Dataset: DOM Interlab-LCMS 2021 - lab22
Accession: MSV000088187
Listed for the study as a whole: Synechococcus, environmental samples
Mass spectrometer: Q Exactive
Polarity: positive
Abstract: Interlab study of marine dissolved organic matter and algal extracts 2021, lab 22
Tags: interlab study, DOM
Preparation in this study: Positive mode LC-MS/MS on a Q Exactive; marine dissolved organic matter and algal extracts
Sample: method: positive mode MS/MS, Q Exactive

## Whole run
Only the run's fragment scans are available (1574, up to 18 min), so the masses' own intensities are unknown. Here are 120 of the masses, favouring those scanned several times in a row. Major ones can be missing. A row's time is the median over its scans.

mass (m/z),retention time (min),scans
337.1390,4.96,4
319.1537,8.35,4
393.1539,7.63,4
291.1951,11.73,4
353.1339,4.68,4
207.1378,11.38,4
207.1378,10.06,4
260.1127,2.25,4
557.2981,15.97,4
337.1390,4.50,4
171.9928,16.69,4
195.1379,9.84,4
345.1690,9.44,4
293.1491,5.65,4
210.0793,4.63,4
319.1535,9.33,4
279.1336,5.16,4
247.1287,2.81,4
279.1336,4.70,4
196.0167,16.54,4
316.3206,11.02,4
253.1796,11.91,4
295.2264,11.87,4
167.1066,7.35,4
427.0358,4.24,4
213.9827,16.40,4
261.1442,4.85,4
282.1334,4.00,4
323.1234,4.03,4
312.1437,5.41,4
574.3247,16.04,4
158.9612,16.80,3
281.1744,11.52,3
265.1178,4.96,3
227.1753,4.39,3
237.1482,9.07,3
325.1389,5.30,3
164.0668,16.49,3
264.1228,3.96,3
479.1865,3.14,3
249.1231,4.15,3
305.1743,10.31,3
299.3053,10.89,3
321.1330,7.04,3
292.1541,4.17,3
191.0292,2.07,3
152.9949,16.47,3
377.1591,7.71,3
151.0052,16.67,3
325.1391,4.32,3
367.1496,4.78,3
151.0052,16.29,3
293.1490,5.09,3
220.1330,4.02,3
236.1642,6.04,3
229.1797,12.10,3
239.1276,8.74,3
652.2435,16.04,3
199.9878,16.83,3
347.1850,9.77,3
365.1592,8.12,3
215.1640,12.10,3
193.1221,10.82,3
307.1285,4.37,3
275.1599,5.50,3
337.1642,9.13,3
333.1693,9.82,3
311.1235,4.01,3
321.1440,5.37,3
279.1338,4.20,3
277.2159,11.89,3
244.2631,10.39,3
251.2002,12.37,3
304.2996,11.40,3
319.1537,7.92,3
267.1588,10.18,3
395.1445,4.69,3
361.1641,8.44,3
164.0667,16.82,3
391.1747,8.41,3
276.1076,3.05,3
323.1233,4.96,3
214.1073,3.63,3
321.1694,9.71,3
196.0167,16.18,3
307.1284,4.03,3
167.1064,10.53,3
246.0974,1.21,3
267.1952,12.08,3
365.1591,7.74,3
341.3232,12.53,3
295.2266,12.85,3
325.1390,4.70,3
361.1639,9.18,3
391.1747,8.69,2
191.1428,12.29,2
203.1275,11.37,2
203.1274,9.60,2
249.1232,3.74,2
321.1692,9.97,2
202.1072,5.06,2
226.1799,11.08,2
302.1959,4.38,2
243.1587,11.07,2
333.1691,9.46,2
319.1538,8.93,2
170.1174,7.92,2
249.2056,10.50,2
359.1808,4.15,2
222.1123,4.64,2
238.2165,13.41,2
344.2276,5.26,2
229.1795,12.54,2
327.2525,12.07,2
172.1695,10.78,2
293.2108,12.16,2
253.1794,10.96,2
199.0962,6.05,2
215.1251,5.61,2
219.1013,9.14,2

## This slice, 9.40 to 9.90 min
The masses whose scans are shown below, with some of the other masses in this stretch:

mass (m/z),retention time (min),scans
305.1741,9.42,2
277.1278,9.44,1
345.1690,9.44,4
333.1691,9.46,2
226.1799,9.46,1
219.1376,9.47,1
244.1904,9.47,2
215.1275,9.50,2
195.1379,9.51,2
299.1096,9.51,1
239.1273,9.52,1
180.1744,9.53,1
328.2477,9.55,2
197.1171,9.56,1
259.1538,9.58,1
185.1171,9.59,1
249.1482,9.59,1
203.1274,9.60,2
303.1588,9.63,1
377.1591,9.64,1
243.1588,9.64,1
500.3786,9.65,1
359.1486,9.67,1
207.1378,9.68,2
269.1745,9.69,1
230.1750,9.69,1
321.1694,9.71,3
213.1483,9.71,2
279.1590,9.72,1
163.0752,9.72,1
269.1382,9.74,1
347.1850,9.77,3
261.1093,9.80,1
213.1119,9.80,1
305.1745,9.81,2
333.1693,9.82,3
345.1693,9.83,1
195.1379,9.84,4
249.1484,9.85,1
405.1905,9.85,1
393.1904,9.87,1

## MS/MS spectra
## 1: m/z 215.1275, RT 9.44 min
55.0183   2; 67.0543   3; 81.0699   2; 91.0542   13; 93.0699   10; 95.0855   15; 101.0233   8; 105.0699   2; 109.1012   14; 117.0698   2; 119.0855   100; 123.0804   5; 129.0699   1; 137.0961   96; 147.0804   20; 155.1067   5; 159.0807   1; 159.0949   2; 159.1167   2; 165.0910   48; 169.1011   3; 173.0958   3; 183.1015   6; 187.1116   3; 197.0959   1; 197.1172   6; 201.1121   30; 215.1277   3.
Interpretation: The ion is C11H19O4+. Estimated probability 1.00.
Peak formulas, by exact mass: 215.1277: C11H19O4+ (precursor) | 201.1121: C10H17O4+ loss of CH2 | 197.1172: C11H17O3+ loss of H2O | 183.1015: C10H15O3+ loss of CH4O | 165.0910: C10H13O2+ | 155.1067: C9H15O2+ loss of C2H4O2 | 147.0804: C10H11O+ | 137.0961: C9H13O+ loss of C2H6O3 | 123.0804: C8H11O+ loss of C3H8O3 | 119.0855: C9H11+ | 109.1012: C8H13+ | 101.0233: C4H5O3+ | 95.0855: C7H11+ | 93.0699: C7H9+ | 91.0542: C7H7+

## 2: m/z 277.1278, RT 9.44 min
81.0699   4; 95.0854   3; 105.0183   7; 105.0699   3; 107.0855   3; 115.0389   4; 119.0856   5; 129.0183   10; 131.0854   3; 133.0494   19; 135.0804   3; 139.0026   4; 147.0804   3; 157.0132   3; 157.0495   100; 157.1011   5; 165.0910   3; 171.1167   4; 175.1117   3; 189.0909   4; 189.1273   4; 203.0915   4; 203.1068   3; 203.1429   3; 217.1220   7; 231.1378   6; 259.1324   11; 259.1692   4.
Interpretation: Tentatively Triethyl citrate, CCOC(=O)CC(O)(CC(=O)OCC)C(=O)OCC (C12H20O7, [M+H]+). Estimated probability 0.61.
Peak formulas, by exact mass: 203.0915: C9H15O5+ loss of C3H6O2 | 157.0495: C7H9O4+ | 133.0494: C5H9O4+ | 129.0183: C5H5O4+ | 119.0856: C9H11+ | 105.0183: C3H5O4+
Candidates for C12H20O7 [M+H]+, with the chance of each: Triethyl citrate, CCOC(=O)CC(O)(CC(=O)OCC)C(=O)OCC (61%) | something else (39%)

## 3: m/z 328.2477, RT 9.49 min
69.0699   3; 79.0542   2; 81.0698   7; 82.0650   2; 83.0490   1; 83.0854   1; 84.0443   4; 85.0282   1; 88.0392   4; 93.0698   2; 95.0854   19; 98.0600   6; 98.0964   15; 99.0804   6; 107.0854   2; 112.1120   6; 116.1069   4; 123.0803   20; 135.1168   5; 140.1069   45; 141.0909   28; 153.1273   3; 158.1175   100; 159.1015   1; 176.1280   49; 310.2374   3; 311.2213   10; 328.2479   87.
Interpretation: C18H33NO4, [M+H]+: CC(C)CC1NC(=O)CCCCCCCC(C)OC(=O)CC1O or an isomer (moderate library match).
Peak formulas, by exact mass: 328.2479: C18H34NO4+ (precursor) | 310.2374: C18H32NO3+ loss of H2O | 176.1280: C8H18NO3+ | 158.1175: C8H16NO2+ | 140.1069: C8H14NO+ | 135.1168: C10H15+ | 123.0803: C8H11O+ | 116.1069: C6H14NO+ | 112.1120: C7H14N+ | 107.0854: C8H11+

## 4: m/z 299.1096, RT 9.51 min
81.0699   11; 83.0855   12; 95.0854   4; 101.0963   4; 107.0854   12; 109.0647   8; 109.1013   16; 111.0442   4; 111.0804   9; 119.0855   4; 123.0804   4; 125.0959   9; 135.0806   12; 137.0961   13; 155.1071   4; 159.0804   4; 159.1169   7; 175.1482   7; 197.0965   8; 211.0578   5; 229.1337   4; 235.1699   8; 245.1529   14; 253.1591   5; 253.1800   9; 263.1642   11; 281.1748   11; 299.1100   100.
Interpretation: Elutes with scan 2, and the two masses fit one molecule, C12H20O7, as [M+H]+ there and [M+Na]+ here. Tentatively Triethyl citrate, CCOC(=O)CC(O)(CC(=O)OCC)C(=O)OCC (C12H20O7, [M+Na]+). Another ion of the same compound would help confirm this. Estimated probability 0.57.
Peak formulas, by exact mass: 299.1100: C12H20NaO7+ (precursor) | 211.0578: C8H12NaO5+ loss of C4H8O2 | 159.0804: C11H11O+ | 155.1071: C9H15O2+ | 137.0961: C9H13O+ | 135.0806: C9H11O+ | 125.0959: C8H13O+ | 123.0804: C8H11O+ | 119.0855: C9H11+ | 111.0804: C7H11O+ | 111.0442: C6H7O2+ | 109.1013: C8H13+ | 109.0647: C7H9O+ | 107.0854: C8H11+ | 101.0963: C6H13O+ | 95.0854: C7H11+ | 83.0855: C6H11+ | 81.0699: C6H9+

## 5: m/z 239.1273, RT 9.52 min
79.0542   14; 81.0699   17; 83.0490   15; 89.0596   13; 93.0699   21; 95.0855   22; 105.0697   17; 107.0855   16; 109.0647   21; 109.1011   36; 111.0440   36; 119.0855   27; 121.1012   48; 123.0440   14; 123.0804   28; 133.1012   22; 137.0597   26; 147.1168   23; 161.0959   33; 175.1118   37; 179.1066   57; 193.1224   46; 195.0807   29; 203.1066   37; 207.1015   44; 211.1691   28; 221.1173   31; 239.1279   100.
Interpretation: The ion is C13H19O4+. Estimated probability 0.99.
Peak formulas, by exact mass: 239.1279: C13H19O4+ (precursor) | 221.1173: C13H17O3+ loss of H2O | 207.1015: C12H15O3+ loss of CH4O | 203.1066: C13H15O2+ loss of 2 H2O | 193.1224: C12H17O2+ loss of CH2O2 | 179.1066: C11H15O2+ loss of C2H4O2 | 175.1118: C12H15O+ loss of CH2O2 + H2O | 161.0959: C11H13O+ loss of C2H6O3 | 147.1168: C11H15+ loss of C2H4O4 | 137.0597: C8H9O2+ | 133.1012: C10H13+ | 123.0804: C8H11O+ | 123.0440: C7H7O2+ | 121.1012: C9H13+ | 119.0855: C9H11+ | 111.0440: C6H7O2+ | 109.1011: C8H13+ | 109.0647: C7H9O+ | 107.0855: C8H11+ | 105.0697: C8H9+ | 95.0855: C7H11+ | 93.0699: C7H9+ | 89.0596: C4H9O2+ | 83.0490: C5H7O+ | 81.0699: C6H9+ | 79.0542: C6H7+

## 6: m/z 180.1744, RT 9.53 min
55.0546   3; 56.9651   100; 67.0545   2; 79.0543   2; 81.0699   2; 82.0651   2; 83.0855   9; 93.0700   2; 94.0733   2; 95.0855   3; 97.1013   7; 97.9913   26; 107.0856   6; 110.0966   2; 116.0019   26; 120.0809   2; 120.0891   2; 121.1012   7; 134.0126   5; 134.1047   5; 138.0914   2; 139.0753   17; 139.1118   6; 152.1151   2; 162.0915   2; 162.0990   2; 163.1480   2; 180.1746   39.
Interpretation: Ion formula probably C12H22N+. Possibly formed in the source. Some main peaks are unassigned, so the spectrum may be mixed.

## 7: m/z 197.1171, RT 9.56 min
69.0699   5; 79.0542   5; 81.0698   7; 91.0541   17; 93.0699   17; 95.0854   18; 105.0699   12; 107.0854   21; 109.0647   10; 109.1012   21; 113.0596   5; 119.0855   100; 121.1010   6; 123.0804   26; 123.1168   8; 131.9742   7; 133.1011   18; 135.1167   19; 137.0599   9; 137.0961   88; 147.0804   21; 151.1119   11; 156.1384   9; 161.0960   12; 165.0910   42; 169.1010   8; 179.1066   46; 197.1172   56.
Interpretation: The ion is C11H17O3+. Estimated probability 1.00.
Peak formulas, by exact mass: 197.1172: C11H17O3+ (precursor) | 179.1066: C11H15O2+ loss of H2O | 165.0910: C10H13O2+ loss of CH4O | 161.0960: C11H13O+ loss of 2 H2O | 151.1119: C10H15O+ loss of CH2O2 | 147.0804: C10H11O+ | 137.0961: C9H13O+ loss of C2H4O2 | 137.0599: C8H9O2+ loss of C3H8O | 135.1167: C10H15+ loss of CH2O3 | 133.1011: C10H13+ loss of CH2O2 + H2O | 123.1168: C9H15+ loss of C2H2O3 | 123.0804: C8H11O+ loss of C3H6O2 | 121.1010: C9H13+ loss of C2H4O3 | 119.0855: C9H11+ loss of C2H6O3 | 113.0596: C6H9O2+ loss of C5H8O | 109.1012: C8H13+ loss of C3H4O3 | 109.0647: C7H9O+ loss of C4H8O2 | 107.0854: C8H11+ loss of C3H6O3 | 105.0699: C8H9+ loss of C3H8O3 | 95.0854: C7H11+ | 93.0699: C7H9+ | 91.0541: C7H7+ | 81.0698: C6H9+ | 79.0542: C6H7+ | 69.0699: C5H9+

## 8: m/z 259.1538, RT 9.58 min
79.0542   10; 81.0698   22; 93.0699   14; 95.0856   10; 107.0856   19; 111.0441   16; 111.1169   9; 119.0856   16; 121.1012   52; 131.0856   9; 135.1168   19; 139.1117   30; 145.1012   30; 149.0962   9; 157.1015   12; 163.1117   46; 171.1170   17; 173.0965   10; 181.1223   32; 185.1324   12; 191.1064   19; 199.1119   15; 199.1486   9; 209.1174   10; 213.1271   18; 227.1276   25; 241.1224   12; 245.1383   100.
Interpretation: Ion C13H23O5+, likely [M+H]+ of C13H22O5; structure open. Estimated probability 0.93.
Peak formulas, by exact mass: 245.1383: C12H21O5+ loss of CH2 | 227.1276: C12H19O4+ loss of CH4O | 209.1174: C12H17O3+ | 191.1064: C12H15O2+ | 181.1223: C11H17O2+ loss of C2H6O3 | 173.0965: C12H13O+ | 163.1117: C11H15O+ | 157.1015: C12H13+ | 149.0962: C10H13O+ | 145.1012: C11H13+ | 139.1117: C9H15O+ | 135.1168: C10H15+ | 131.0856: C10H11+ | 121.1012: C9H13+ | 119.0856: C9H11+ | 111.1169: C8H15+ | 111.0441: C6H7O2+ | 107.0856: C8H11+ | 95.0856: C7H11+ | 93.0699: C7H9+ | 81.0698: C6H9+ | 79.0542: C6H7+

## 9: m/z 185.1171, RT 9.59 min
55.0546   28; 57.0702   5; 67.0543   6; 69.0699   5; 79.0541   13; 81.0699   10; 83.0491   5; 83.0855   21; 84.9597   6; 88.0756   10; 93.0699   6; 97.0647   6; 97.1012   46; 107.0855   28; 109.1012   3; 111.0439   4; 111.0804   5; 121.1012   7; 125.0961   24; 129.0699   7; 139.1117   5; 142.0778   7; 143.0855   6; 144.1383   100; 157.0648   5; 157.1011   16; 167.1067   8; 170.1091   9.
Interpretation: Ion C10H17O3+, likely [M+H]+ of C10H16O3; structure open. Estimated probability 0.79.
Peak formulas, by exact mass: 167.1067: C10H15O2+ loss of H2O | 139.1117: C9H15O+ loss of CH2O2 | 125.0961: C8H13O+ loss of C2H4O2 | 121.1012: C9H13+ loss of CH2O2 + H2O | 111.0804: C7H11O+ loss of C3H6O2 | 111.0439: C6H7O2+ loss of C4H10O | 107.0855: C8H11+ loss of C2H6O3 | 97.1012: C7H13+ loss of C3H4O3 | 97.0647: C6H9O+ loss of C4H8O2 | 93.0699: C7H9+ loss of C3H8O3 | 83.0855: C6H11+ | 83.0491: C5H7O+ | 81.0699: C6H9+ | 79.0541: C6H7+ | 69.0699: C5H9+ | 67.0543: C5H7+ | 57.0702: C4H9+ | 55.0546: C4H7+
Candidates for C10H16O3 [M+H]+, with the chance of each: 1-Acetylcyclohexyl acetate, CC(=O)OC1(C(C)=O)CCCCC1 (20%) | methyl 3,6-dimethyl-2-oxocyclohexane-1-carboxylate, COC(=O)C1C(=O)C(C)CCC1C (12%) | (5,5-dimethyl-2-oxocyclohexyl) acetate, CC(=O)OC1CC(C)(C)CCC1=O (9%) | methyl 2-oxo-1-propan-2-ylcyclopentane-1-carboxylate, COC(=O)C1(C(C)C)CCCC1=O (4%) | something else (55%)

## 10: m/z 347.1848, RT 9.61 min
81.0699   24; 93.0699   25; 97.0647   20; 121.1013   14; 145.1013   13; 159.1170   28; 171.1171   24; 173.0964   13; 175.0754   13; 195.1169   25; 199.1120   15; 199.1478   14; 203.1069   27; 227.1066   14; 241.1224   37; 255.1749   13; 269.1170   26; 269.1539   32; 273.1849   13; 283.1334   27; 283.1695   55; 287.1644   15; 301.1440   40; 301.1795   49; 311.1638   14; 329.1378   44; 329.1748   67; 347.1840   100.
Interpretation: The ion is C20H27O5+. Estimated probability 1.00.
Peak formulas, by exact mass: 347.1840: C20H27O5+ (precursor) | 329.1748: C20H25O4+ loss of H2O | 311.1638: C20H23O3+ loss of 2 H2O | 301.1795: C19H25O3+ loss of CH2O2 | 301.1440: C18H21O4+ loss of C2H6O | 287.1644: C18H23O3+ loss of C2H4O2 | 283.1695: C19H23O2+ loss of CH2O2 + H2O | 283.1334: C18H19O3+ | 273.1849: C18H25O2+ loss of C2H2O3 | 269.1539: C18H21O2+ loss of C2H6O3 | 269.1170: C17H17O3+ | 255.1749: C18H23O+ loss of C2H4O4 | 241.1224: C16H17O2+ | 227.1066: C15H15O2+ | 203.1069: C13H15O2+ | 199.1478: C15H19+ | 199.1120: C14H15O+ | 195.1169: C15H15+ | 175.0754: C11H11O2+ | 173.0964: C12H13O+ | 171.1171: C13H15+ | 159.1170: C12H15+ | 145.1013: C11H13+ | 121.1013: C9H13+ | 97.0647: C6H9O+ | 93.0699: C7H9+ | 81.0699: C6H9+

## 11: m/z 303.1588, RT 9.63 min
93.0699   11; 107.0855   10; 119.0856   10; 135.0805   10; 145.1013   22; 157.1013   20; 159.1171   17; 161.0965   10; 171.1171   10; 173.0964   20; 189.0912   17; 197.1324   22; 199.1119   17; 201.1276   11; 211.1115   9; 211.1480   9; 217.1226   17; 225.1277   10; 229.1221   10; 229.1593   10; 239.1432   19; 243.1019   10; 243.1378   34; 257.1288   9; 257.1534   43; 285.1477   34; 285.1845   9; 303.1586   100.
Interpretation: The ion is C18H23O4+. Estimated probability 1.00.
Peak formulas, by exact mass: 303.1586: C18H23O4+ (precursor) | 285.1477: C18H21O3+ loss of H2O | 257.1534: C17H21O2+ loss of CH2O2 | 243.1378: C16H19O2+ loss of C2H4O2 | 243.1019: C15H15O3+ loss of C3H8O | 239.1432: C17H19O+ loss of CH2O2 + H2O | 229.1593: C16H21O+ loss of C2H2O3 | 229.1221: C15H17O2+ loss of C3H6O2 | 225.1277: C16H17O+ loss of C2H6O3 | 217.1226: C14H17O2+ loss of C4H6O2 | 211.1480: C16H19+ loss of C2H4O4 | 211.1115: C15H15O+ loss of C3H8O3 | 201.1276: C14H17O+ | 199.1119: C14H15O+ | 197.1324: C15H17+ | 189.0912: C12H13O2+ | 173.0964: C12H13O+ | 171.1171: C13H15+ | 161.0965: C11H13O+ | 159.1171: C12H15+ | 157.1013: C12H13+ | 145.1013: C11H13+ | 135.0805: C9H11O+ | 119.0856: C9H11+ | 107.0855: C8H11+ | 93.0699: C7H9+

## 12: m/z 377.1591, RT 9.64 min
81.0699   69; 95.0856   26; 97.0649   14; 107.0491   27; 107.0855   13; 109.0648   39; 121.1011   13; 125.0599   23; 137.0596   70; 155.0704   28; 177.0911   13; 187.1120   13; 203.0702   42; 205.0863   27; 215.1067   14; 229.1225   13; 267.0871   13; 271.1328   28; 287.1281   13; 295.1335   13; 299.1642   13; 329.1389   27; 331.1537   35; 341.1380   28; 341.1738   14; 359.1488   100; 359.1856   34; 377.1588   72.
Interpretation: The ion is C20H25O7+. Estimated probability 1.00.
Peak formulas, by exact mass: 377.1588: C20H25O7+ (precursor) | 359.1488: C20H23O6+ loss of H2O | 341.1380: C20H21O5+ loss of 2 H2O | 331.1537: C19H23O5+ loss of CH2O2 | 329.1389: C19H21O5+ loss of CH4O2 | 299.1642: C19H23O3+ loss of CH2O4 | 295.1335: C19H19O3+ | 287.1281: C17H19O4+ loss of C3H6O3 | 271.1328: C17H19O3+ | 267.0871: C13H15O6+ | 229.1225: C15H17O2+ | 215.1067: C14H15O2+ | 205.0863: C12H13O3+ | 203.0702: C12H11O3+ | 187.1120: C13H15O+ | 177.0911: C11H13O2+ | 155.0704: C8H11O3+ | 137.0596: C8H9O2+ | 125.0599: C7H9O2+ | 121.1011: C9H13+ | 109.0648: C7H9O+ | 107.0855: C8H11+ | 107.0491: C7H7O+ | 97.0649: C6H9O+ | 95.0856: C7H11+ | 81.0699: C6H9+

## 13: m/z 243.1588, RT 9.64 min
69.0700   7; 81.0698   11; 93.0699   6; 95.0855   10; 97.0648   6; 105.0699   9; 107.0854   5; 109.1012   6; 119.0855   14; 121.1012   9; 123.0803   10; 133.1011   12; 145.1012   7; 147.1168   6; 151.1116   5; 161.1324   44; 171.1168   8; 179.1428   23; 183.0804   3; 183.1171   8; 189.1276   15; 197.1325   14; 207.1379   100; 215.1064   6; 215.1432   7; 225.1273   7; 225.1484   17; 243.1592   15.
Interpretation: Ion C13H23O4+, likely [M+H]+ of C13H22O4; structure open. Estimated probability 0.90.
Peak formulas, by exact mass: 243.1592: C13H23O4+ (precursor) | 225.1484: C13H21O3+ loss of H2O | 207.1379: C13H19O2+ loss of 2 H2O | 189.1276: C13H17O+ loss of 3 H2O | 179.1428: C12H19O+ loss of CH2O2 + H2O | 171.1168: C13H15+ | 161.1324: C12H17+ | 151.1116: C10H15O+ loss of C3H8O3 | 147.1168: C11H15+ | 145.1012: C11H13+ | 133.1011: C10H13+ | 123.0803: C8H11O+ | 121.1012: C9H13+ | 119.0855: C9H11+ | 109.1012: C8H13+ | 107.0854: C8H11+ | 105.0699: C8H9+ | 97.0648: C6H9O+ | 95.0855: C7H11+ | 93.0699: C7H9+ | 81.0698: C6H9+ | 69.0700: C5H9+

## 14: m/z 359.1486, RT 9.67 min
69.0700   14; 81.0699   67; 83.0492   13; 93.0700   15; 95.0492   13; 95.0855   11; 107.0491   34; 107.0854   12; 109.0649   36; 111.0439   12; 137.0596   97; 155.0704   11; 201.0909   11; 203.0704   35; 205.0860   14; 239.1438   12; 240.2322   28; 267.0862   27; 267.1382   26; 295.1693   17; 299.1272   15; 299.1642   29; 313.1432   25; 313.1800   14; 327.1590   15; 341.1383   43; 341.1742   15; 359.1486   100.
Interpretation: The ion is C20H23O6+. Estimated probability 1.00.
Peak formulas, by exact mass: 359.1486: C20H23O6+ (precursor) | 341.1383: C20H21O5+ loss of H2O | 313.1432: C19H21O4+ loss of CH2O2 | 299.1272: C18H19O4+ loss of C2H4O2 | 267.1382: C18H19O2+ loss of C2H4O4 | 267.0862: C13H15O6+ loss of C7H8 | 239.1438: C17H19O+ | 205.0860: C12H13O3+ | 203.0704: C12H11O3+ | 201.0909: C13H13O2+ | 155.0704: C8H11O3+ | 137.0596: C8H9O2+ | 111.0439: C6H7O2+ | 109.0649: C7H9O+ | 107.0854: C8H11+ | 107.0491: C7H7O+ | 95.0855: C7H11+ | 95.0492: C6H7O+ | 93.0700: C7H9+ | 83.0492: C5H7O+ | 81.0699: C6H9+ | 69.0700: C5H9+

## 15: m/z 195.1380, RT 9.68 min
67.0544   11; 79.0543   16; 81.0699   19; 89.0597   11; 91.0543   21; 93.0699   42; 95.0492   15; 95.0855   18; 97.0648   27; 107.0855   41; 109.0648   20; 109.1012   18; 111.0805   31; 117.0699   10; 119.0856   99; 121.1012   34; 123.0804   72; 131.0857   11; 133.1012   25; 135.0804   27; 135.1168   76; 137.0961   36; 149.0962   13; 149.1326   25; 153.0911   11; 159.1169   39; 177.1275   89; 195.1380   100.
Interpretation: The ion is C12H19O2+. Estimated probability 1.00.
Peak formulas, by exact mass: 195.1380: C12H19O2+ (precursor) | 177.1275: C12H17O+ loss of H2O | 159.1169: C12H15+ loss of 2 H2O | 153.0911: C9H13O2+ loss of C3H6 | 149.1326: C11H17+ loss of CH2O2 | 149.0962: C10H13O+ loss of C2H6O | 137.0961: C9H13O+ loss of C3H6O | 135.1168: C10H15+ loss of C2H4O2 | 135.0804: C9H11O+ loss of C3H8O | 133.1012: C10H13+ loss of C2H6O2 | 131.0857: C10H11+ | 123.0804: C8H11O+ loss of C4H8O | 121.1012: C9H13+ loss of C3H6O2 | 119.0856: C9H11+ loss of C3H8O2 | 117.0699: C9H9+ | 111.0805: C7H11O+ loss of C5H8O | 109.1012: C8H13+ loss of C4H6O2 | 109.0648: C7H9O+ loss of C5H10O | 107.0855: C8H11+ loss of C4H8O2 | 97.0648: C6H9O+ loss of C6H10O | 95.0855: C7H11+ | 95.0492: C6H7O+ | 93.0699: C7H9+ | 91.0543: C7H7+ | 81.0699: C6H9+ | 79.0543: C6H7+ | 67.0544: C5H7+

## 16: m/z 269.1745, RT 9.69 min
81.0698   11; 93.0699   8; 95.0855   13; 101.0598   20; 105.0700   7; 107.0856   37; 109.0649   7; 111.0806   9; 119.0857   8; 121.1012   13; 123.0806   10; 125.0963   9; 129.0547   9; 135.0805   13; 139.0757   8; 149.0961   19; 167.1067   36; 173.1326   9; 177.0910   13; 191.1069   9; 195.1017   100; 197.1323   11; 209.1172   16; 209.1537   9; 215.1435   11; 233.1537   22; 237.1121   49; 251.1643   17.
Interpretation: The ion is C15H25O4+. Estimated probability 0.99.
Peak formulas, by exact mass: 251.1643: C15H23O3+ loss of H2O | 233.1537: C15H21O2+ loss of 2 H2O | 215.1435: C15H19O+ loss of 3 H2O | 209.1537: C13H21O2+ loss of C2H4O2 | 209.1172: C12H17O3+ loss of C3H8O | 197.1323: C15H17+ | 195.1017: C11H15O3+ loss of C4H10O | 191.1069: C12H15O2+ | 173.1326: C13H17+ | 167.1067: C10H15O2+ | 149.0961: C10H13O+ | 139.0757: C8H11O2+ | 135.0805: C9H11O+ | 129.0547: C6H9O3+ | 125.0963: C8H13O+ | 123.0806: C8H11O+ | 121.1012: C9H13+ | 119.0857: C9H11+ | 111.0806: C7H11O+ | 109.0649: C7H9O+ | 107.0856: C8H11+ | 105.0700: C8H9+ | 101.0598: C5H9O2+ | 95.0855: C7H11+ | 93.0699: C7H9+ | 81.0698: C6H9+

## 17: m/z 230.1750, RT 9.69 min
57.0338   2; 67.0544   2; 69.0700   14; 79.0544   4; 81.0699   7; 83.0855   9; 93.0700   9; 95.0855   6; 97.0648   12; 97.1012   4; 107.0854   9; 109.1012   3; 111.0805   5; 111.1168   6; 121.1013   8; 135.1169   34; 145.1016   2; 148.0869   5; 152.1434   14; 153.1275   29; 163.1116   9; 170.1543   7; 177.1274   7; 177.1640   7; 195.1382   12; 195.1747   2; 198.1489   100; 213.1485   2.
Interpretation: Ion C12H24NO3+, likely [M+H]+ of C12H23NO3; structure open. Estimated probability 0.97.
Peak formulas, by exact mass: 198.1489: C11H20NO2+ loss of CH4O | 195.1382: C12H19O2+ loss of H2O + NH3 | 177.1274: C12H17O+ loss of 2 H2O + NH3 | 170.1543: C10H20NO+ loss of C2H4O2 | 163.1116: C11H15O+ | 153.1275: C10H17O+ loss of C2H7NO2 | 152.1434: C10H18N+ loss of C2H6O3 | 135.1169: C10H15+ | 121.1013: C9H13+ | 111.1168: C8H15+ | 111.0805: C7H11O+ | 107.0854: C8H11+ | 97.1012: C7H13+ | 97.0648: C6H9O+ | 95.0855: C7H11+ | 93.0700: C7H9+ | 83.0855: C6H11+ | 81.0699: C6H9+ | 79.0544: C6H7+ | 69.0700: C5H9+

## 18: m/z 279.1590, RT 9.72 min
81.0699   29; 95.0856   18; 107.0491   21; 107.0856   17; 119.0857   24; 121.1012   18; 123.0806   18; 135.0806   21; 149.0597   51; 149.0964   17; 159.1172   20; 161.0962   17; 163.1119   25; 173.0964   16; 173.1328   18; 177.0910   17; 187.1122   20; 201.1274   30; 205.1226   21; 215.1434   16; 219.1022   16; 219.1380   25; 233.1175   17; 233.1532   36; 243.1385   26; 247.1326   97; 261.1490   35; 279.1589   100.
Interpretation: The ion is C16H23O4+. Estimated probability 1.00.
Peak formulas, by exact mass: 279.1589: C16H23O4+ (precursor) | 261.1490: C16H21O3+ loss of H2O | 247.1326: C15H19O3+ loss of CH4O | 243.1385: C16H19O2+ loss of 2 H2O | 233.1532: C15H21O2+ loss of CH2O2 | 233.1175: C14H17O3+ loss of C2H6O | 219.1380: C14H19O2+ loss of C2H4O2 | 219.1022: C13H15O3+ loss of C3H8O | 215.1434: C15H19O+ loss of CH2O2 + H2O | 205.1226: C13H17O2+ loss of C3H6O2 | 201.1274: C14H17O+ loss of C2H6O3 | 187.1122: C13H15O+ loss of C3H8O3 | 177.0910: C11H13O2+ | 173.1328: C13H17+ | 173.0964: C12H13O+ | 163.1119: C11H15O+ | 161.0962: C11H13O+ | 159.1172: C12H15+ | 149.0964: C10H13O+ | 149.0597: C9H9O2+ | 135.0806: C9H11O+ | 123.0806: C8H11O+ | 121.1012: C9H13+ | 119.0857: C9H11+ | 107.0856: C8H11+ | 107.0491: C7H7O+ | 95.0856: C7H11+ | 81.0699: C6H9+

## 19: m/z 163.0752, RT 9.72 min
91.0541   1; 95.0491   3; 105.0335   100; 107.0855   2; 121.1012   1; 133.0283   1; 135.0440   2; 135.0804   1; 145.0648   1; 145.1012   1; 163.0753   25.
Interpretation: The ion is C10H11O2+. Estimated probability 1.00.
Peak formulas, by exact mass: 163.0753: C10H11O2+ (precursor) | 105.0335: C7H5O+ loss of C3H6O

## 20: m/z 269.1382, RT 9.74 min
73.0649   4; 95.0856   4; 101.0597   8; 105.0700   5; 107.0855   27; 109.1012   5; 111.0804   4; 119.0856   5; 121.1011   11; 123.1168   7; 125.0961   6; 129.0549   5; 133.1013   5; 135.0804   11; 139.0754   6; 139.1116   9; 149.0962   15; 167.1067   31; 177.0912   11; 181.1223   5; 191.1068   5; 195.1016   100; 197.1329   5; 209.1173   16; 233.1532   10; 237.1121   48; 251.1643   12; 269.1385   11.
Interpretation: Ion C14H21O5+, likely [M+H]+ of C14H20O5; structure open. Estimated probability 0.94.
Peak formulas, by exact mass: 269.1385: C14H21O5+ (precursor) | 237.1121: C13H17O4+ loss of CH4O | 209.1173: C12H17O3+ loss of C2H4O2 | 195.1016: C11H15O3+ loss of C3H6O2 | 191.1068: C12H15O2+ loss of C2H6O3 | 181.1223: C11H17O2+ loss of C3H4O3 | 177.0912: C11H13O2+ loss of C3H8O3 | 167.1067: C10H15O2+ | 149.0962: C10H13O+ | 139.1116: C9H15O+ | 139.0754: C8H11O2+ | 135.0804: C9H11O+ | 133.1013: C10H13+ | 129.0549: C6H9O3+ | 125.0961: C8H13O+ | 123.1168: C9H15+ | 121.1011: C9H13+ | 119.0856: C9H11+ | 111.0804: C7H11O+ | 109.1012: C8H13+ | 107.0855: C8H11+ | 105.0700: C8H9+ | 101.0597: C5H9O2+ | 95.0856: C7H11+

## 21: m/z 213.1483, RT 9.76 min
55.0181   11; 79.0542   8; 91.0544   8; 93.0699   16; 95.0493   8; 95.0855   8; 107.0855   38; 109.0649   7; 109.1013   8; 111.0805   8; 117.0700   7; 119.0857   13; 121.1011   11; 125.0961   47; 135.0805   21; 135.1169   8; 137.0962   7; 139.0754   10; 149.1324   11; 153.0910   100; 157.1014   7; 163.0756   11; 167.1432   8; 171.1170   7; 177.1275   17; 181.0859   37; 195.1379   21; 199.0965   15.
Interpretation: Elutes with scan 17, and together they fit one molecule, C12H23NO3, as [M+H]+ there and [M+H-NH3]+ here. That would make the ion C12H21O3+.
Peak formulas, by exact mass: 195.1379: C12H19O2+ loss of H2O | 177.1275: C12H17O+ loss of 2 H2O | 167.1432: C11H19O+ loss of CH2O2 | 153.0910: C9H13O2+ loss of C3H8O | 149.1324: C11H17+ loss of CH2O2 + H2O | 139.0754: C8H11O2+ loss of C4H10O | 137.0962: C9H13O+ loss of C3H8O2 | 135.1169: C10H15+ loss of C2H6O3 | 135.0805: C9H11O+ | 125.0961: C8H13O+ loss of C4H8O2 | 121.1011: C9H13+ loss of C3H8O3 | 119.0857: C9H11+ | 117.0700: C9H9+ | 111.0805: C7H11O+ | 109.1013: C8H13+ | 109.0649: C7H9O+ | 107.0855: C8H11+ | 95.0855: C7H11+ | 95.0493: C6H7O+ | 93.0699: C7H9+ | 91.0544: C7H7+ | 79.0542: C6H7+ | 55.0181: C3H3O+

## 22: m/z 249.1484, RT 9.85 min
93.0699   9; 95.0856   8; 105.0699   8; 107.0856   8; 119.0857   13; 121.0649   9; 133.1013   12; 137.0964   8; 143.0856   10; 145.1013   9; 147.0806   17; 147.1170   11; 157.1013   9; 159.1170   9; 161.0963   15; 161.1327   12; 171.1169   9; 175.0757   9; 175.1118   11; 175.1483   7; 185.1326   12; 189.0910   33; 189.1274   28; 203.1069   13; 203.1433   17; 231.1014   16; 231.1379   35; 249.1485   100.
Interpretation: Ion C15H21O3+, likely [M+H]+ of C15H20O3; structure open. Estimated probability 0.80. Class: Prenol lipids.
Peak formulas, by exact mass: 249.1485: C15H21O3+ (precursor) | 231.1379: C15H19O2+ loss of H2O | 203.1433: C14H19O+ loss of CH2O2 | 203.1069: C13H15O2+ loss of C2H6O | 189.1274: C13H17O+ loss of C2H4O2 | 189.0910: C12H13O2+ loss of C3H8O | 185.1326: C14H17+ loss of CH2O2 + H2O | 175.1483: C13H19+ loss of C2H2O3 | 175.1118: C12H15O+ loss of C3H6O2 | 175.0757: C11H11O2+ loss of C4H10O | 171.1169: C13H15+ loss of C2H6O3 | 161.1327: C12H17+ loss of C3H4O3 | 161.0963: C11H13O+ loss of C4H8O2 | 159.1170: C12H15+ loss of C3H6O3 | 157.1013: C12H13+ loss of C3H8O3 | 147.1170: C11H15+ | 147.0806: C10H11O+ | 145.1013: C11H13+ | 143.0856: C11H11+ | 137.0964: C9H13O+ | 133.1013: C10H13+ | 121.0649: C8H9O+ | 119.0857: C9H11+ | 107.0856: C8H11+ | 105.0699: C8H9+ | 95.0856: C7H11+ | 93.0699: C7H9+

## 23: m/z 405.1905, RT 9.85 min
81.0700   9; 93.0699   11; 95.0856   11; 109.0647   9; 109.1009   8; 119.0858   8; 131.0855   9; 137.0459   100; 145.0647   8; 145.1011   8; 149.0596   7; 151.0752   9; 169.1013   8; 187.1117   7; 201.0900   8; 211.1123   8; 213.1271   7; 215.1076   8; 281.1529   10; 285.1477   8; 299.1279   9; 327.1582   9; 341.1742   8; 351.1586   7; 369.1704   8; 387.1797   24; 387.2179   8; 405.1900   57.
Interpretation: The ion is C22H29O7+.

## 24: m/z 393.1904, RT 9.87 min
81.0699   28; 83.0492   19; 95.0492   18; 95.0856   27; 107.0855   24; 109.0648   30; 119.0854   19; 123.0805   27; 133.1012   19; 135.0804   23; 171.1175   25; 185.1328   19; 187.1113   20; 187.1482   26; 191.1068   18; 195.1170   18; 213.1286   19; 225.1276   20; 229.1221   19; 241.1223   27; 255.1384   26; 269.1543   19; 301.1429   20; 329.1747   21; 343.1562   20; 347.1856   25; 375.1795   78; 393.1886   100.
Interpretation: The ion is C21H29O7+. Estimated probability 0.98.
Peak formulas, by exact mass: 393.1886: C21H29O7+ (precursor) | 375.1795: C21H27O6+ loss of H2O | 347.1856: C20H27O5+ loss of CH2O2 | 329.1747: C20H25O4+ loss of CH2O2 + H2O | 301.1429: C18H21O4+ loss of C3H8O3 | 269.1543: C18H21O2+ | 255.1384: C17H19O2+ | 241.1223: C16H17O2+ | 229.1221: C15H17O2+ | 225.1276: C16H17O+ | 195.1170: C15H15+ | 191.1068: C12H15O2+ | 187.1482: C14H19+ | 187.1113: C13H15O+ | 185.1328: C14H17+ | 171.1175: C13H15+ | 135.0804: C9H11O+ | 133.1012: C10H13+ | 123.0805: C8H11O+ | 119.0854: C9H11+ | 109.0648: C7H9O+ | 107.0855: C8H11+ | 95.0856: C7H11+ | 95.0492: C6H7O+ | 83.0492: C5H7O+ | 81.0699: C6H9+

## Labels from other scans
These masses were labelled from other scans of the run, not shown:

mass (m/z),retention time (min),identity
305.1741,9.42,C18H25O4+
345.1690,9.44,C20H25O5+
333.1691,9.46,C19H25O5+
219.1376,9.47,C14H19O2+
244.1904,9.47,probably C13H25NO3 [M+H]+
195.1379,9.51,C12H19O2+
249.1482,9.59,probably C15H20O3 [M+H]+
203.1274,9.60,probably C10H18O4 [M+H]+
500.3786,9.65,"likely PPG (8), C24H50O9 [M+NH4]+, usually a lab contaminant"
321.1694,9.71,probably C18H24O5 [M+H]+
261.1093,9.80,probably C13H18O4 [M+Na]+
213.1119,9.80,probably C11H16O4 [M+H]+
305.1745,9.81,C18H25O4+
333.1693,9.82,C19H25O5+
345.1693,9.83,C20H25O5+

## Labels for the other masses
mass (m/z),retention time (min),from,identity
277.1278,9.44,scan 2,"tentatively Triethyl citrate, C12H20O7 [M+H]+, usually a lab contaminant"
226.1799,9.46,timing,probably [M+H-H2O]+ of the molecule that gives 244.1904 (C13H25NO3)
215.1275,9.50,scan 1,C11H19O4+
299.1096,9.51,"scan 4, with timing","probably [M+Na]+ of the molecule that gives 277.1278 (tentatively Triethyl citrate), usually a lab contaminant"
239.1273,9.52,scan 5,C13H19O4+
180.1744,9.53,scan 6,tentatively C12H22N+ (the spectrum may be mixed)
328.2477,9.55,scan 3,"tentatively CC(C)CC1NC(=O)CCCCCCCC(C)OC(=O)CC1O or an isomer, C18H33NO4 [M+H]+"
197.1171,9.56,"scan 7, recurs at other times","C11H17O3+ (perhaps background, or a peak's tail)"
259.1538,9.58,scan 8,probably C13H22O5 [M+H]+
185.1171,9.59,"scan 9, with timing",probably [M+H-H2O]+ of the molecule that gives 203.1274 (C10H18O4)
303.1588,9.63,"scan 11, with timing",probably [M+H-H2O]+ of the molecule that gives 321.1694 (C18H24O5)
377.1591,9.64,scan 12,C20H25O7+
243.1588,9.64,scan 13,probably C13H22O4 [M+H]+
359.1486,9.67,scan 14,C20H23O6+
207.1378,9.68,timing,probably [M+H-2H2O]+ of the molecule that gives 243.1588 (C13H22O4)
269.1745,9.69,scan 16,C15H25O4+
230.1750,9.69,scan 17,probably C12H23NO3 [M+H]+
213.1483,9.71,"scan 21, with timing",probably [M+H-NH3]+ of the molecule that gives 230.1750 (C12H23NO3)
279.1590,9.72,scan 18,C16H23O4+
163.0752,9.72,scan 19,C10H11O2+
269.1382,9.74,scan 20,probably C14H20O5 [M+H]+
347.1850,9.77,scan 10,C20H27O5+
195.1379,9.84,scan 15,C12H19O2+
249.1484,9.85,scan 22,probably C15H20O3 [M+H]+
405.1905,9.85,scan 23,probably C22H29O7+
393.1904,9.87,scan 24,C21H29O7+

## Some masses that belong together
- At 9.44 min, 2 masses probably come from one molecule, tentatively Triethyl citrate (C12H20O7), usually a lab contaminant: 277.1278 [M+H]+ and 299.1096 [M+Na]+.
- At 9.47 min, 2 masses probably come from one molecule, C13H25NO3: 244.1904 [M+H]+ and 226.1799 [M+H-H2O]+.
- At 9.60 min, 2 masses probably come from one molecule, C10H18O4: 203.1274 [M+H]+ and 185.1171 [M+H-H2O]+.
- At 9.64 min, 2 masses probably come from one molecule, C13H22O4: 243.1588 [M+H]+ and 207.1378 [M+H-2H2O]+.
- At 9.69 min, 2 masses probably come from one molecule, C12H23NO3: 230.1750 [M+H]+ and 213.1483 [M+H-NH3]+.
- At 9.71 min, 2 masses probably come from one molecule, C18H24O5: 321.1694 [M+H]+ and 303.1588 [M+H-H2O]+.